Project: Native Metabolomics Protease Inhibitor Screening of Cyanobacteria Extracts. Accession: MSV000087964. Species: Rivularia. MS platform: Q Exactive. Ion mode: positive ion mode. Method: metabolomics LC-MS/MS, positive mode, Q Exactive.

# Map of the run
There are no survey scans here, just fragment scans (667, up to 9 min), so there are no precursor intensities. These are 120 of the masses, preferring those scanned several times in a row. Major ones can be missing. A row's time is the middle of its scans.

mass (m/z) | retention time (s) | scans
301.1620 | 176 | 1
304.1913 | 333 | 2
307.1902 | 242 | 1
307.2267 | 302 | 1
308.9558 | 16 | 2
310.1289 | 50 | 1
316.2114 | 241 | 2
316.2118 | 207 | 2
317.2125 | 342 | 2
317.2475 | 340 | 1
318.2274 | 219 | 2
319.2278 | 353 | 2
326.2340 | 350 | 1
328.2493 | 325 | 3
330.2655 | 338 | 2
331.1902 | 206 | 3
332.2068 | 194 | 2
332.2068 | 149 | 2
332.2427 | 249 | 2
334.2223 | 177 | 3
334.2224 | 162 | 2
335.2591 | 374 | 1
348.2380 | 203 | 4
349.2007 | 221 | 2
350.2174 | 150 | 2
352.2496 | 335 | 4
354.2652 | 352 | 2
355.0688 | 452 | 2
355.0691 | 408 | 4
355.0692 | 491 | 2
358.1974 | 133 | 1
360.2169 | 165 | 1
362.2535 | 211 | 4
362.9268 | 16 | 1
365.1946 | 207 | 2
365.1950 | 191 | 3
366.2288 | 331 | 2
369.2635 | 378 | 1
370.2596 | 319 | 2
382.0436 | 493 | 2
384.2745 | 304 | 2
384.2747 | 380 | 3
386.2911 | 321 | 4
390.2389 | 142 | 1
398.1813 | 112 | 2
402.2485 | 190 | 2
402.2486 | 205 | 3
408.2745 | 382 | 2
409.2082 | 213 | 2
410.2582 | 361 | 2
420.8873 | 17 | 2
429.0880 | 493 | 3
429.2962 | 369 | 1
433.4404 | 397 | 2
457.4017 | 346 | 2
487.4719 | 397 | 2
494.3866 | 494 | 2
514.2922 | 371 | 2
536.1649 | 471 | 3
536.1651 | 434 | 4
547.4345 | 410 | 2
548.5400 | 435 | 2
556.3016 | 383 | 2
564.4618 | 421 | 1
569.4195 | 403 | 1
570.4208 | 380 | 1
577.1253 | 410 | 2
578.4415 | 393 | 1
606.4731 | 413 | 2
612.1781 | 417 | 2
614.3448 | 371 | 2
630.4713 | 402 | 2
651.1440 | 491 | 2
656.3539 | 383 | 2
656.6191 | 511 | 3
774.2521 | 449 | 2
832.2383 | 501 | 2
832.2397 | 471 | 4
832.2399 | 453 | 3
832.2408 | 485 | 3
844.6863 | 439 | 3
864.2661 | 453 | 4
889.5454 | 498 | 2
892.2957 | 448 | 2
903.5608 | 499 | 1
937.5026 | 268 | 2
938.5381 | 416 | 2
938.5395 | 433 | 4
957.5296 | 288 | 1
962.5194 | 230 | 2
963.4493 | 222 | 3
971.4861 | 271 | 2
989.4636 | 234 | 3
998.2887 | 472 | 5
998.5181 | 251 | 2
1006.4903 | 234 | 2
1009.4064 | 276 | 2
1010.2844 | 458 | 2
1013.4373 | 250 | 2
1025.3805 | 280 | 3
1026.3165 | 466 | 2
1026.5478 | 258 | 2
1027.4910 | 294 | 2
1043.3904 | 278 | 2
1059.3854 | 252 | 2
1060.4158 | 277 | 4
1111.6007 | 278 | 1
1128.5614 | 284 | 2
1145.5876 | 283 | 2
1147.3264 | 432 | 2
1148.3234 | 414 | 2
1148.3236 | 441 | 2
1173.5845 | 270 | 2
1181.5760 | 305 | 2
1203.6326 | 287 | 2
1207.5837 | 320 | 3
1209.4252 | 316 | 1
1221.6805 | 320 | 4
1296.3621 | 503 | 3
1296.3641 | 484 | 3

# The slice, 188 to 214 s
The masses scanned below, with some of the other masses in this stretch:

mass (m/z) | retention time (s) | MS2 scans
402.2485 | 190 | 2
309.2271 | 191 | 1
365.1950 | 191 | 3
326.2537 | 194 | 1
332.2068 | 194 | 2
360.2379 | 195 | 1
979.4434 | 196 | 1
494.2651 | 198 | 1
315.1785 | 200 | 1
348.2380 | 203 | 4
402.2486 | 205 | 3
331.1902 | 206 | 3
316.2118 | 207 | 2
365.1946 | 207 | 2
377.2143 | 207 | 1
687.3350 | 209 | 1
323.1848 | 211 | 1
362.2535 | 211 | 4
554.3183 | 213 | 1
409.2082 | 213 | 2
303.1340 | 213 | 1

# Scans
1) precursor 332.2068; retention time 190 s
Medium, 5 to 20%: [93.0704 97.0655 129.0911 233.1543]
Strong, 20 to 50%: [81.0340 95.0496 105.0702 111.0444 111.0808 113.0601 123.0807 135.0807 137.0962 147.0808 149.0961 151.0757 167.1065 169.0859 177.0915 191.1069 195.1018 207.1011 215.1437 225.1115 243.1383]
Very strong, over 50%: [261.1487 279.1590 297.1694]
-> Tentative formulas, best first: C16H30NO6+ 0.66. If C16H30NO6+: peaks explained: 297.1694 C16H25O5+, 279.1590 C16H23O4+, 261.1487 C16H21O3+, 243.1383 C16H19O2+, 233.1543 C15H21O2+, 215.1437 C15H19O+, 177.0915 C11H13O2+, 169.0859 C9H13O3+, 167.1065 C10H15O2+, 151.0757 C9H11O2+, 149.0961 C10H13O+, 147.0808 C10H11O+, 137.0962 C9H13O+, 135.0807 C9H11O+, 129.0911 C7H13O2+, 123.0807 C8H11O+, 113.0601 C6H9O2+, 111.0808 C7H11O+, 111.0444 C6H7O2+, 105.0702 C8H9+, 97.0655 C6H9O+, 95.0496 C6H7O+, 93.0704 C7H9+, 81.0340 C5H5O+. Mass differences fit H2O + NH3 to 297.1694.

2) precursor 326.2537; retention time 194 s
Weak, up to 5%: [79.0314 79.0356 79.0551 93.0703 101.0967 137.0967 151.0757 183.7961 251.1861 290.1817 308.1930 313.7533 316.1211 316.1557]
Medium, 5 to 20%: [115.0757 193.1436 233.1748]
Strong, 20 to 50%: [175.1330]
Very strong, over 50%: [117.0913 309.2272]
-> Tentatively PPG (5), CC(O)COC(C)COC(C)COC(C)COC(C)CO or a related isomer (C15H32O6, [M+NH4]+). Class: Organooxygen compounds.
Fragment ions:
  115.0757 = C6H11O2+
  117.0913 = C6H13O2+
  175.1330 = C9H19O3+
  193.1436 = C9H21O4+ (C6H15NO2 lost)
  233.1748 = C12H25O4+
  309.2272 = C15H33O6+ (NH3 lost)
Ranked candidates for C15H32O6 [M+NH4]+:
  PPG (5), CC(O)COC(C)COC(C)COC(C)COC(C)CO 0.33
  OCCCOCCCOCCCOCCCOCCCO 0.22
  CC(O)COCC(C)OCC(C)OCC(C)OCC(C)O (in silico) 0.06
  CC(O)COC(C)COCC(C)OCC(C)OCC(C)O 0.04
  CC(O)COCC(C)OC(C)COCC(C)OC(C)CO 0.03
  none of these 0.32

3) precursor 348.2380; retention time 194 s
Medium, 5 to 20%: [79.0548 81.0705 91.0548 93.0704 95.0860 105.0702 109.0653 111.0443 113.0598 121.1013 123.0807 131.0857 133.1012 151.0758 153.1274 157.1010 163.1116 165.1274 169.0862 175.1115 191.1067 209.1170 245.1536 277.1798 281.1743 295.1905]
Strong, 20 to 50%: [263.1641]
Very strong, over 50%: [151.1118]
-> Tentative composition C17H34NO6+.
Fragment ions:
  79.0548 = C6H7+
  81.0705 = C6H9+
  91.0548 = C7H7+
  93.0704 = C7H9+
  95.0860 = C7H11+
  105.0702 = C8H9+
  109.0653 = C7H9O+
  111.0443 = C6H7O2+
  113.0598 = C6H9O2+
  121.1013 = C9H13+
  123.0807 = C8H11O+
  131.0857 = C10H11+
  133.1012 = C10H13+
  151.0758 = C9H11O2+
  151.1118 = C10H15O+
  153.1274 = C10H17O+ (C7H17NO5 lost)
  157.1010 = C12H13+
  163.1116 = C11H15O+
  165.1274 = C11H17O+
  169.0862 = C9H13O3+
  175.1115 = C12H15O+
  191.1067 = C12H15O2+
  245.1536 = C16H21O2+
  263.1641 = C16H23O3+
  277.1798 = C17H25O3+
  281.1743 = C16H25O4+
  295.1905 = C17H27O4+ (2 H2O + NH3 lost)

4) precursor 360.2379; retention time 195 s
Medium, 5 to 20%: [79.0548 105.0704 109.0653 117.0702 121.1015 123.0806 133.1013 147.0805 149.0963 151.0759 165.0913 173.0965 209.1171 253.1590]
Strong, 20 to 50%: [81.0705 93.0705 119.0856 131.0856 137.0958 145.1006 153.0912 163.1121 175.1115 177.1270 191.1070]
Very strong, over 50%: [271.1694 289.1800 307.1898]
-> Tentative composition C18H34NO6+.
Fragment ions:
  79.0548 = C6H7+
  81.0705 = C6H9+
  93.0705 = C7H9+
  105.0704 = C8H9+
  109.0653 = C7H9O+
  117.0702 = C9H9+
  119.0856 = C9H11+
  121.1015 = C9H13+
  123.0806 = C8H11O+
  131.0856 = C10H11+
  133.1013 = C10H13+
  137.0958 = C9H13O+
  145.1006 = C11H13+
  147.0805 = C10H11O+
  149.0963 = C10H13O+
  151.0759 = C9H11O2+
  153.0912 = C9H13O2+
  163.1121 = C11H15O+
  165.0913 = C10H13O2+
  173.0965 = C12H13O+
  175.1115 = C12H15O+
  177.1270 = C12H17O+
  191.1070 = C12H15O2+
  271.1694 = C18H23O2+
  289.1800 = C18H25O3+
  307.1898 = C18H27O4+ (2 H2O + NH3 lost)

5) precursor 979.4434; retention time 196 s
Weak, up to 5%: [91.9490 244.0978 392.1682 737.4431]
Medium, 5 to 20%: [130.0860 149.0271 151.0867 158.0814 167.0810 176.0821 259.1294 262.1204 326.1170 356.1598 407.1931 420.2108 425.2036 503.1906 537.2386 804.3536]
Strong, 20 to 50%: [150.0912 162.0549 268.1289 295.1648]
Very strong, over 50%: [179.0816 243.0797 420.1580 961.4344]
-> Mass differences fit H2O to 961.4344. By mass alone: 158.0814 C7H12NO3+, 151.0867 C8H11N2O+.

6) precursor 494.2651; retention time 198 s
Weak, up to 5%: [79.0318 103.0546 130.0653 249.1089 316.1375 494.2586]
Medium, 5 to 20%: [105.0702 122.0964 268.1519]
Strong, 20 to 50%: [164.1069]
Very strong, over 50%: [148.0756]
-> Tentative composition C28H36N3O5+.
Fragment ions:
  105.0702 = C8H9+
  122.0964 = C8H12N+
  130.0653 = C9H8N+
  148.0756 = C9H10NO+
  164.1069 = C10H14NO+

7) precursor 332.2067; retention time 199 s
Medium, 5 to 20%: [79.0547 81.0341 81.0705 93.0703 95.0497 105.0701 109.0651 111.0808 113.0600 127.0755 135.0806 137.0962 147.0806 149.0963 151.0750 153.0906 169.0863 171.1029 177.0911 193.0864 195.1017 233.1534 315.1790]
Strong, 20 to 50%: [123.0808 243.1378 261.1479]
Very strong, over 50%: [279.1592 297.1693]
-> Ion formula C16H30NO6+; adduct and structure open.
Fragment ions:
  79.0547 = C6H7+
  81.0341 = C5H5O+
  81.0705 = C6H9+
  93.0703 = C7H9+
  95.0497 = C6H7O+
  105.0701 = C8H9+
  109.0651 = C7H9O+
  111.0808 = C7H11O+
  113.0600 = C6H9O2+
  123.0808 = C8H11O+
  127.0755 = C7H11O2+
  135.0806 = C9H11O+
  137.0962 = C9H13O+ (C7H17NO5 lost)
  147.0806 = C10H11O+
  149.0963 = C10H13O+
  151.0750 = C9H11O2+
  153.0906 = C9H13O2+ (C7H17NO4 lost)
  169.0863 = C9H13O3+ (C7H17NO3 lost)
  177.0911 = C11H13O2+
  233.1534 = C15H21O2+
  243.1378 = C16H19O2+
  261.1479 = C16H21O3+
  279.1592 = C16H23O4+ (2 H2O + NH3 lost)
  297.1693 = C16H25O5+ (H2O + NH3 lost)
  315.1790 = C16H27O6+ (NH3 lost)

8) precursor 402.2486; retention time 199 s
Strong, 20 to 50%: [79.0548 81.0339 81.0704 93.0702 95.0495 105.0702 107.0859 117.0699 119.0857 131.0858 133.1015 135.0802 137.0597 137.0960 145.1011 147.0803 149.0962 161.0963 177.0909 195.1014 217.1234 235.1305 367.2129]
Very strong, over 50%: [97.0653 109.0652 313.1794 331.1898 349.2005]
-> C20H36NO7+; most likely C20H32O7 as [M+NH4]+. No structure assigned.
Fragment ions:
  79.0548 = C6H7+
  81.0339 = C5H5O+
  81.0704 = C6H9+
  93.0702 = C7H9+
  95.0495 = C6H7O+
  97.0653 = C6H9O+
  105.0702 = C8H9+
  107.0859 = C8H11+
  109.0652 = C7H9O+
  117.0699 = C9H9+
  119.0857 = C9H11+
  131.0858 = C10H11+
  133.1015 = C10H13+
  135.0802 = C9H11O+
  137.0597 = C8H9O2+
  137.0960 = C9H13O+
  145.1011 = C11H13+
  147.0803 = C10H11O+
  149.0962 = C10H13O+
  161.0963 = C11H13O+
  177.0909 = C11H13O2+
  195.1014 = C11H15O3+
  217.1234 = C14H17O2+
  313.1794 = C20H25O3+
  331.1898 = C20H27O4+
  349.2005 = C20H29O5+ (2 H2O + NH3 lost)
  367.2129 = C20H31O6+ (H2O + NH3 lost)

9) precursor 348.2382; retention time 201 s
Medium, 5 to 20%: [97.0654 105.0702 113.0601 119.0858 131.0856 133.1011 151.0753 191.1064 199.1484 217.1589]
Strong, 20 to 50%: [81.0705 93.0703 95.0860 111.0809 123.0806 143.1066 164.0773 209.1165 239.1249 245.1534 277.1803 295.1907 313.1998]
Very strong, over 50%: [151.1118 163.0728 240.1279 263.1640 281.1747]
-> C17H34NO6+; most likely C17H30O6 as [M+NH4]+. No structure assigned.
Fragment ions:
  81.0705 = C6H9+
  93.0703 = C7H9+
  95.0860 = C7H11+
  97.0654 = C6H9O+
  105.0702 = C8H9+
  111.0809 = C7H11O+
  113.0601 = C6H9O2+
  119.0858 = C9H11+
  123.0806 = C8H11O+
  131.0856 = C10H11+
  133.1011 = C10H13+
  143.1066 = C8H15O2+
  151.0753 = C9H11O2+
  151.1118 = C10H15O+
  191.1064 = C12H15O2+
  199.1484 = C15H19+
  217.1589 = C15H21O+
  245.1534 = C16H21O2+
  263.1640 = C16H23O3+
  277.1803 = C17H25O3+
  281.1747 = C16H25O4+
  295.1907 = C17H27O4+ (2 H2O + NH3 lost)
  313.1998 = C17H29O5+ (H2O + NH3 lost)

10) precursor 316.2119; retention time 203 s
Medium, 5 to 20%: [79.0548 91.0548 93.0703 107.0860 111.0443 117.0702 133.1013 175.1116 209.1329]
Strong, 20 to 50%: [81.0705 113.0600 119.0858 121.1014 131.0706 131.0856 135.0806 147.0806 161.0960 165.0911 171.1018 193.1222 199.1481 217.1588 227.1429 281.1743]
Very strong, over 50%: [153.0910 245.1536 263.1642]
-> C16H30NO5+; most likely C16H26O5 as [M+NH4]+. No structure assigned.
Fragment ions:
  79.0548 = C6H7+
  81.0705 = C6H9+
  91.0548 = C7H7+
  93.0703 = C7H9+
  107.0860 = C8H11+
  111.0443 = C6H7O2+
  113.0600 = C6H9O2+
  117.0702 = C9H9+
  119.0858 = C9H11+
  121.1014 = C9H13+ (C7H17NO5 lost)
  131.0706 = C6H11O3+ (C10H19NO2 lost)
  131.0856 = C10H11+
  133.1013 = C10H13+
  135.0806 = C9H11O+
  147.0806 = C10H11O+
  153.0910 = C9H13O2+ (C7H17NO3 lost)
  161.0960 = C11H13O+
  165.0911 = C10H13O2+
  171.1018 = C9H15O3+ (C7H15NO2 lost)
  199.1481 = C15H19+
  217.1588 = C15H21O+
  227.1429 = C16H19O+
  245.1536 = C16H21O2+
  263.1642 = C16H23O3+ (2 H2O + NH3 lost)
  281.1743 = C16H25O4+ (H2O + NH3 lost)

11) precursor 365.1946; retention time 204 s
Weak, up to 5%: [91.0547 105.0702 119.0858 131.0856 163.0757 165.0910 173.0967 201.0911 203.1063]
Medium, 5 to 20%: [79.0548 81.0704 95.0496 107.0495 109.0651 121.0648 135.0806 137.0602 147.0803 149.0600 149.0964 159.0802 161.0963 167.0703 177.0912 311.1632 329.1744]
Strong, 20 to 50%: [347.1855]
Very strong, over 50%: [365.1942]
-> Tentative composition C20H29O6+.
Fragment ions:
  79.0548 = C6H7+
  81.0704 = C6H9+
  91.0547 = C7H7+
  95.0496 = C6H7O+
  105.0702 = C8H9+
  107.0495 = C7H7O+
  109.0651 = C7H9O+
  119.0858 = C9H11+
  121.0648 = C8H9O+
  131.0856 = C10H11+
  135.0806 = C9H11O+
  137.0602 = C8H9O2+
  147.0803 = C10H11O+
  149.0600 = C9H9O2+
  149.0964 = C10H13O+
  159.0802 = C11H11O+
  161.0963 = C11H13O+
  163.0757 = C10H11O2+
  165.0910 = C10H13O2+
  167.0703 = C9H11O3+ (C11H18O3 lost)
  173.0967 = C12H13O+ (C8H16O5 lost)
  177.0912 = C11H13O2+ (C9H16O4 lost)
  201.0911 = C13H13O2+ (C7H16O4 lost)
  203.1063 = C13H15O2+ (C7H14O4 lost)
  311.1632 = C20H23O3+ (3 H2O lost)
  329.1744 = C20H25O4+ (2 H2O lost)
  347.1855 = C20H27O5+ (H2O lost)
  365.1942 = C20H29O6+ precursor

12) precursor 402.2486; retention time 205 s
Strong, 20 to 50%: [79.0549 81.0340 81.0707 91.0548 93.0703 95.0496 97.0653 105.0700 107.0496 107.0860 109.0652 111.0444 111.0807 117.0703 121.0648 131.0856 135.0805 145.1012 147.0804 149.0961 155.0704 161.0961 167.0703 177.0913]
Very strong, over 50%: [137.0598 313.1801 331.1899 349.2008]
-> C20H36NO7+; most likely C20H32O7 as [M+NH4]+. No structure assigned.
Fragment ions:
  79.0549 = C6H7+
  81.0340 = C5H5O+
  81.0707 = C6H9+
  91.0548 = C7H7+
  93.0703 = C7H9+
  95.0496 = C6H7O+
  97.0653 = C6H9O+
  105.0700 = C8H9+
  107.0496 = C7H7O+
  107.0860 = C8H11+
  109.0652 = C7H9O+
  111.0444 = C6H7O2+
  111.0807 = C7H11O+
  117.0703 = C9H9+
  121.0648 = C8H9O+
  131.0856 = C10H11+
  135.0805 = C9H11O+
  137.0598 = C8H9O2+
  145.1012 = C11H13+
  147.0804 = C10H11O+
  149.0961 = C10H13O+
  155.0704 = C8H11O3+
  161.0961 = C11H13O+
  167.0703 = C9H11O3+
  177.0913 = C11H13O2+
  313.1801 = C20H25O3+
  331.1899 = C20H27O4+
  349.2008 = C20H29O5+ (2 H2O + NH3 lost)

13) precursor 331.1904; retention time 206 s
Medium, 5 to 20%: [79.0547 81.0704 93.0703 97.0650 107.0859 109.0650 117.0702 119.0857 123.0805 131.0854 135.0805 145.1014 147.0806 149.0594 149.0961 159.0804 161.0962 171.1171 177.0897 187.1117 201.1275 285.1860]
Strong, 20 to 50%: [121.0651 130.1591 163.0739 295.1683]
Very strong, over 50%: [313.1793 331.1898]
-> Ion formula C20H27O4+; adduct and structure open.
Fragment ions:
  79.0547 = C6H7+
  81.0704 = C6H9+
  93.0703 = C7H9+
  97.0650 = C6H9O+
  107.0859 = C8H11+
  109.0650 = C7H9O+
  117.0702 = C9H9+
  119.0857 = C9H11+
  121.0651 = C8H9O+
  123.0805 = C8H11O+
  131.0854 = C10H11+
  135.0805 = C9H11O+ (C11H16O3 lost)
  145.1014 = C11H13+ (C9H14O4 lost)
  147.0806 = C10H11O+ (C10H16O3 lost)
  149.0594 = C9H9O2+ (C11H18O2 lost)
  149.0961 = C10H13O+ (C10H14O3 lost)
  159.0804 = C11H11O+ (C9H16O3 lost)
  161.0962 = C11H13O+ (C9H14O3 lost)
  171.1171 = C13H15+ (C7H12O4 lost)
  187.1117 = C13H15O+ (C7H12O3 lost)
  201.1275 = C14H17O+ (C6H10O3 lost)
  285.1860 = C19H25O2+ (CH2O2 lost)
  295.1683 = C20H23O2+ (2 H2O lost)
  313.1793 = C20H25O3+ (H2O lost)
  331.1898 = C20H27O4+ precursor

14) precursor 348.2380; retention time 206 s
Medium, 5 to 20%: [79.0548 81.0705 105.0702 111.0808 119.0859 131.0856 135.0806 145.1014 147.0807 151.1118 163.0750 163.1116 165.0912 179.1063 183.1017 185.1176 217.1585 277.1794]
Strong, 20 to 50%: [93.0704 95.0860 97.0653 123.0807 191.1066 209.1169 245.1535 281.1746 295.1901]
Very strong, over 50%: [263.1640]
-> C17H34NO6+; most likely C17H30O6 as [M+NH4]+. No structure assigned.
Fragment ions:
  79.0548 = C6H7+
  81.0705 = C6H9+
  93.0704 = C7H9+
  95.0860 = C7H11+
  97.0653 = C6H9O+
  105.0702 = C8H9+
  111.0808 = C7H11O+
  119.0859 = C9H11+
  123.0807 = C8H11O+
  131.0856 = C10H11+
  135.0806 = C9H11O+
  145.1014 = C11H13+
  147.0807 = C10H11O+
  151.1118 = C10H15O+
  163.0750 = C10H11O2+
  163.1116 = C11H15O+
  165.0912 = C10H13O2+
  179.1063 = C11H15O2+
  183.1017 = C10H15O3+
  185.1176 = C10H17O3+ (C7H17NO3 lost)
  191.1066 = C12H15O2+
  217.1585 = C15H21O+
  245.1535 = C16H21O2+
  263.1640 = C16H23O3+
  277.1794 = C17H25O3+
  281.1746 = C16H25O4+
  295.1901 = C17H27O4+ (2 H2O + NH3 lost)

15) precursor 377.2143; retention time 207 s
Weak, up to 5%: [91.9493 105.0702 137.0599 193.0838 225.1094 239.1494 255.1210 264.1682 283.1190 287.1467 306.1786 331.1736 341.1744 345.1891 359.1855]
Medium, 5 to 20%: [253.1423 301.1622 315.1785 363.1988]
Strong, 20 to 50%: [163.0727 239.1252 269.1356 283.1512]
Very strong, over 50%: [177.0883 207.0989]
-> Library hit: COCN(CO)c1nc(N(COC)COC)nc(N(COC)COC)n1; C14H28N6O6; [M+H]+.
Fragment ions:
  105.0702 = C8H9+
  163.0727 = C6H7N6+
  177.0883 = C7H9N6+
  207.0989 = C8H11N6O+
  283.1512 = C11H19N6O3+
  287.1467 = C10H19N6O4+ (C4H10O2 lost)
  301.1622 = C11H21N6O4+ (C3H8O2 lost)

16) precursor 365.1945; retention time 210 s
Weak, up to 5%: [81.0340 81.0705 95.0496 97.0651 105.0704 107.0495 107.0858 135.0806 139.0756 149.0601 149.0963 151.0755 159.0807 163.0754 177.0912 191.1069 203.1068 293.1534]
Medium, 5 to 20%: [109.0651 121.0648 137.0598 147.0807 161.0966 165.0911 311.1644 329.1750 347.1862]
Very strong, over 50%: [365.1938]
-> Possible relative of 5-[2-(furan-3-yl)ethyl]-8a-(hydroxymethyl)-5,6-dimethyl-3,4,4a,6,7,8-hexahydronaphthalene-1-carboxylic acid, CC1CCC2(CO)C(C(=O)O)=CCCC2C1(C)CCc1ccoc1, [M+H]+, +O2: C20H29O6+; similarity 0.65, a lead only. Tentative formulas, best first: C20H29O6+ 0.87. The first would be C20H28O6 as [M+H]+. If C20H29O6+: assigned product ions: 347.1862 C20H27O5+, 329.1750 C20H25O4+, 311.1644 C20H23O3+, 293.1534 C20H21O2+, 203.1068 C13H15O2+, 191.1069 C12H15O2+, 177.0912 C11H13O2+, 165.0911 C10H13O2+, 163.0754 C10H11O2+, 161.0966 C11H13O+, 159.0807 C11H11O+, 151.0755 C9H11O2+, 149.0963 C10H13O+, 149.0601 C9H9O2+, 147.0807 C10H11O+, 139.0756 C8H11O2+, 137.0598 C8H9O2+, 135.0806 C9H11O+, 121.0648 C8H9O+, 109.0651 C7H9O+, 107.0858 C8H11+, 107.0495 C7H7O+, 105.0704 C8H9+, 97.0651 C6H9O+, 95.0496 C6H7O+, 81.0705 C6H9+, 81.0340 C5H5O+.

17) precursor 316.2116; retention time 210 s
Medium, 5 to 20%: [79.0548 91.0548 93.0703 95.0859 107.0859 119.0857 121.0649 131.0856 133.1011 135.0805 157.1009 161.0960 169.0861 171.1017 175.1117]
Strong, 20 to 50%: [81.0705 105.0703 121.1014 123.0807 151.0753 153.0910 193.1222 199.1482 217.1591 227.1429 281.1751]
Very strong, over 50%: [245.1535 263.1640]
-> C16H30NO5+; most likely C16H26O5 as [M+NH4]+. No structure assigned.
Fragment ions:
  79.0548 = C6H7+
  81.0705 = C6H9+
  91.0548 = C7H7+
  93.0703 = C7H9+
  95.0859 = C7H11+
  105.0703 = C8H9+
  107.0859 = C8H11+
  119.0857 = C9H11+
  121.0649 = C8H9O+
  121.1014 = C9H13+ (C7H17NO5 lost)
  123.0807 = C8H11O+ (C8H19NO4 lost)
  131.0856 = C10H11+
  133.1011 = C10H13+
  135.0805 = C9H11O+
  151.0753 = C9H11O2+
  153.0910 = C9H13O2+ (C7H17NO3 lost)
  157.1009 = C12H13+
  161.0960 = C11H13O+
  169.0861 = C9H13O3+ (C7H17NO2 lost)
  171.1017 = C9H15O3+ (C7H15NO2 lost)
  199.1482 = C15H19+
  217.1591 = C15H21O+
  227.1429 = C16H19O+
  245.1535 = C16H21O2+
  263.1640 = C16H23O3+ (2 H2O + NH3 lost)
  281.1751 = C16H25O4+ (H2O + NH3 lost)

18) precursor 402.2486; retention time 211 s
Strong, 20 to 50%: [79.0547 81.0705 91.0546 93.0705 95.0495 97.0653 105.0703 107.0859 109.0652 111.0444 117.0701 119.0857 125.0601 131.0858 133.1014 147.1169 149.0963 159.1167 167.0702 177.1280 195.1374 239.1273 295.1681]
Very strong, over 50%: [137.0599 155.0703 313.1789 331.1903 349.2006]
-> C20H36NO7+; most likely C20H32O7 as [M+NH4]+. No structure assigned.
Fragment ions:
  79.0547 = C6H7+
  81.0705 = C6H9+
  91.0546 = C7H7+
  93.0705 = C7H9+
  95.0495 = C6H7O+
  97.0653 = C6H9O+
  105.0703 = C8H9+
  107.0859 = C8H11+
  109.0652 = C7H9O+
  111.0444 = C6H7O2+
  117.0701 = C9H9+
  119.0857 = C9H11+
  125.0601 = C7H9O2+
  131.0858 = C10H11+
  133.1014 = C10H13+
  137.0599 = C8H9O2+
  147.1169 = C11H15+
  149.0963 = C10H13O+
  155.0703 = C8H11O3+
  159.1167 = C12H15+
  167.0702 = C9H11O3+
  177.1280 = C12H17O+
  195.1374 = C12H19O2+
  239.1273 = C13H19O4+ (C7H17NO3 lost)
  313.1789 = C20H25O3+
  331.1903 = C20H27O4+
  349.2006 = C20H29O5+ (2 H2O + NH3 lost)

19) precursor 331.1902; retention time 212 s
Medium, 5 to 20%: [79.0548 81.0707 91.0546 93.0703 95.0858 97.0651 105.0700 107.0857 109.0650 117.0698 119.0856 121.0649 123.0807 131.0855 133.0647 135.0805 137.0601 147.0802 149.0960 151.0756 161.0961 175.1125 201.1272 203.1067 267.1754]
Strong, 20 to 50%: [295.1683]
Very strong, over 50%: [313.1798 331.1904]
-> Ion formula C20H27O4+; adduct and structure open.
Fragment ions:
  79.0548 = C6H7+
  81.0707 = C6H9+
  91.0546 = C7H7+
  93.0703 = C7H9+
  95.0858 = C7H11+
  97.0651 = C6H9O+
  105.0700 = C8H9+
  107.0857 = C8H11+
  109.0650 = C7H9O+
  117.0698 = C9H9+
  119.0856 = C9H11+
  121.0649 = C8H9O+
  123.0807 = C8H11O+
  131.0855 = C10H11+
  133.0647 = C9H9O+ (C11H18O3 lost)
  135.0805 = C9H11O+ (C11H16O3 lost)
  137.0601 = C8H9O2+ (C12H18O2 lost)
  147.0802 = C10H11O+ (C10H16O3 lost)
  149.0960 = C10H13O+ (C10H14O3 lost)
  151.0756 = C9H11O2+ (C11H16O2 lost)
  161.0961 = C11H13O+ (C9H14O3 lost)
  175.1125 = C12H15O+ (C8H12O3 lost)
  201.1272 = C14H17O+ (C6H10O3 lost)
  203.1067 = C13H15O2+ (C7H12O2 lost)
  267.1754 = C19H23O+ (CH2O2 + H2O lost)
  295.1683 = C20H23O2+ (2 H2O lost)
  313.1798 = C20H25O3+ (H2O lost)
  331.1904 = C20H27O4+ precursor

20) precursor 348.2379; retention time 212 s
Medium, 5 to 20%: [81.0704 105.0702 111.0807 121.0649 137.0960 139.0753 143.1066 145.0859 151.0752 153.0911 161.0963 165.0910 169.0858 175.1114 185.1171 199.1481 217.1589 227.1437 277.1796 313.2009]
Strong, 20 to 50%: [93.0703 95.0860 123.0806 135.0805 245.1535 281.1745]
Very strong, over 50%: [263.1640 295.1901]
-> C17H34NO6+; most likely C17H30O6 as [M+NH4]+. No structure assigned.
Fragment ions:
  81.0704 = C6H9+
  93.0703 = C7H9+
  95.0860 = C7H11+
  105.0702 = C8H9+
  111.0807 = C7H11O+
  121.0649 = C8H9O+
  123.0806 = C8H11O+
  135.0805 = C9H11O+
  137.0960 = C9H13O+
  139.0753 = C8H11O2+
  143.1066 = C8H15O2+
  145.0859 = C7H13O3+
  151.0752 = C9H11O2+
  153.0911 = C9H13O2+
  161.0963 = C11H13O+
  165.0910 = C10H13O2+
  169.0858 = C9H13O3+
  175.1114 = C12H15O+
  185.1171 = C10H17O3+ (C7H17NO3 lost)
  199.1481 = C15H19+
  217.1589 = C15H21O+
  245.1535 = C16H21O2+
  263.1640 = C16H23O3+
  277.1796 = C17H25O3+
  281.1745 = C16H25O4+
  295.1901 = C17H27O4+ (2 H2O + NH3 lost)
  313.2009 = C17H29O5+ (H2O + NH3 lost)

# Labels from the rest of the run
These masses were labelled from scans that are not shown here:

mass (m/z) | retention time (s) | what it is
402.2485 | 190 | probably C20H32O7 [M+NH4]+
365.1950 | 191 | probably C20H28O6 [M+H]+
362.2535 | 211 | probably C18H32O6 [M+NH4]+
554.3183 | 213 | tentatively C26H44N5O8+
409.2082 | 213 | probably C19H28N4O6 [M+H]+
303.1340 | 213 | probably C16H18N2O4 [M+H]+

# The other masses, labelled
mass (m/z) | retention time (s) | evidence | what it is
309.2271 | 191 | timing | probably [M+H]+ of the molecule that gives 326.2537 (tentatively PPG (5) or an isomer), usually a lab contaminant
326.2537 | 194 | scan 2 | tentatively PPG (5) or an isomer, C15H32O6 [M+NH4]+, usually a lab contaminant
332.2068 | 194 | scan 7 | C16H30NO6+
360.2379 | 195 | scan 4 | tentatively C18H34NO6+
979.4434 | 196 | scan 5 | no label
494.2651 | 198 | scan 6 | tentatively C28H36N3O5+
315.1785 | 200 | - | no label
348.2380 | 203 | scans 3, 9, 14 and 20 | probably C17H30O6 [M+NH4]+
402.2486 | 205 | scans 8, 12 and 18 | probably C20H32O7 [M+NH4]+
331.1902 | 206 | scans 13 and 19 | C20H27O4+
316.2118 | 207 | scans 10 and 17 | probably C16H26O5 [M+NH4]+
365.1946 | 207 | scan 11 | tentatively C20H29O6+
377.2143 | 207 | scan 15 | putatively COCN(CO)c1nc(N(COC)COC)nc(N(COC)COC)n1, C14H28N6O6 [M+H]+, usually a lab contaminant
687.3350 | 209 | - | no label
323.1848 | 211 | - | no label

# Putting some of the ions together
- At 194 s, 2 masses probably come from one molecule, tentatively PPG (5) or an isomer (C15H32O6), usually a lab contaminant: 326.2537 [M+NH4]+ and 309.2271 [M+H]+.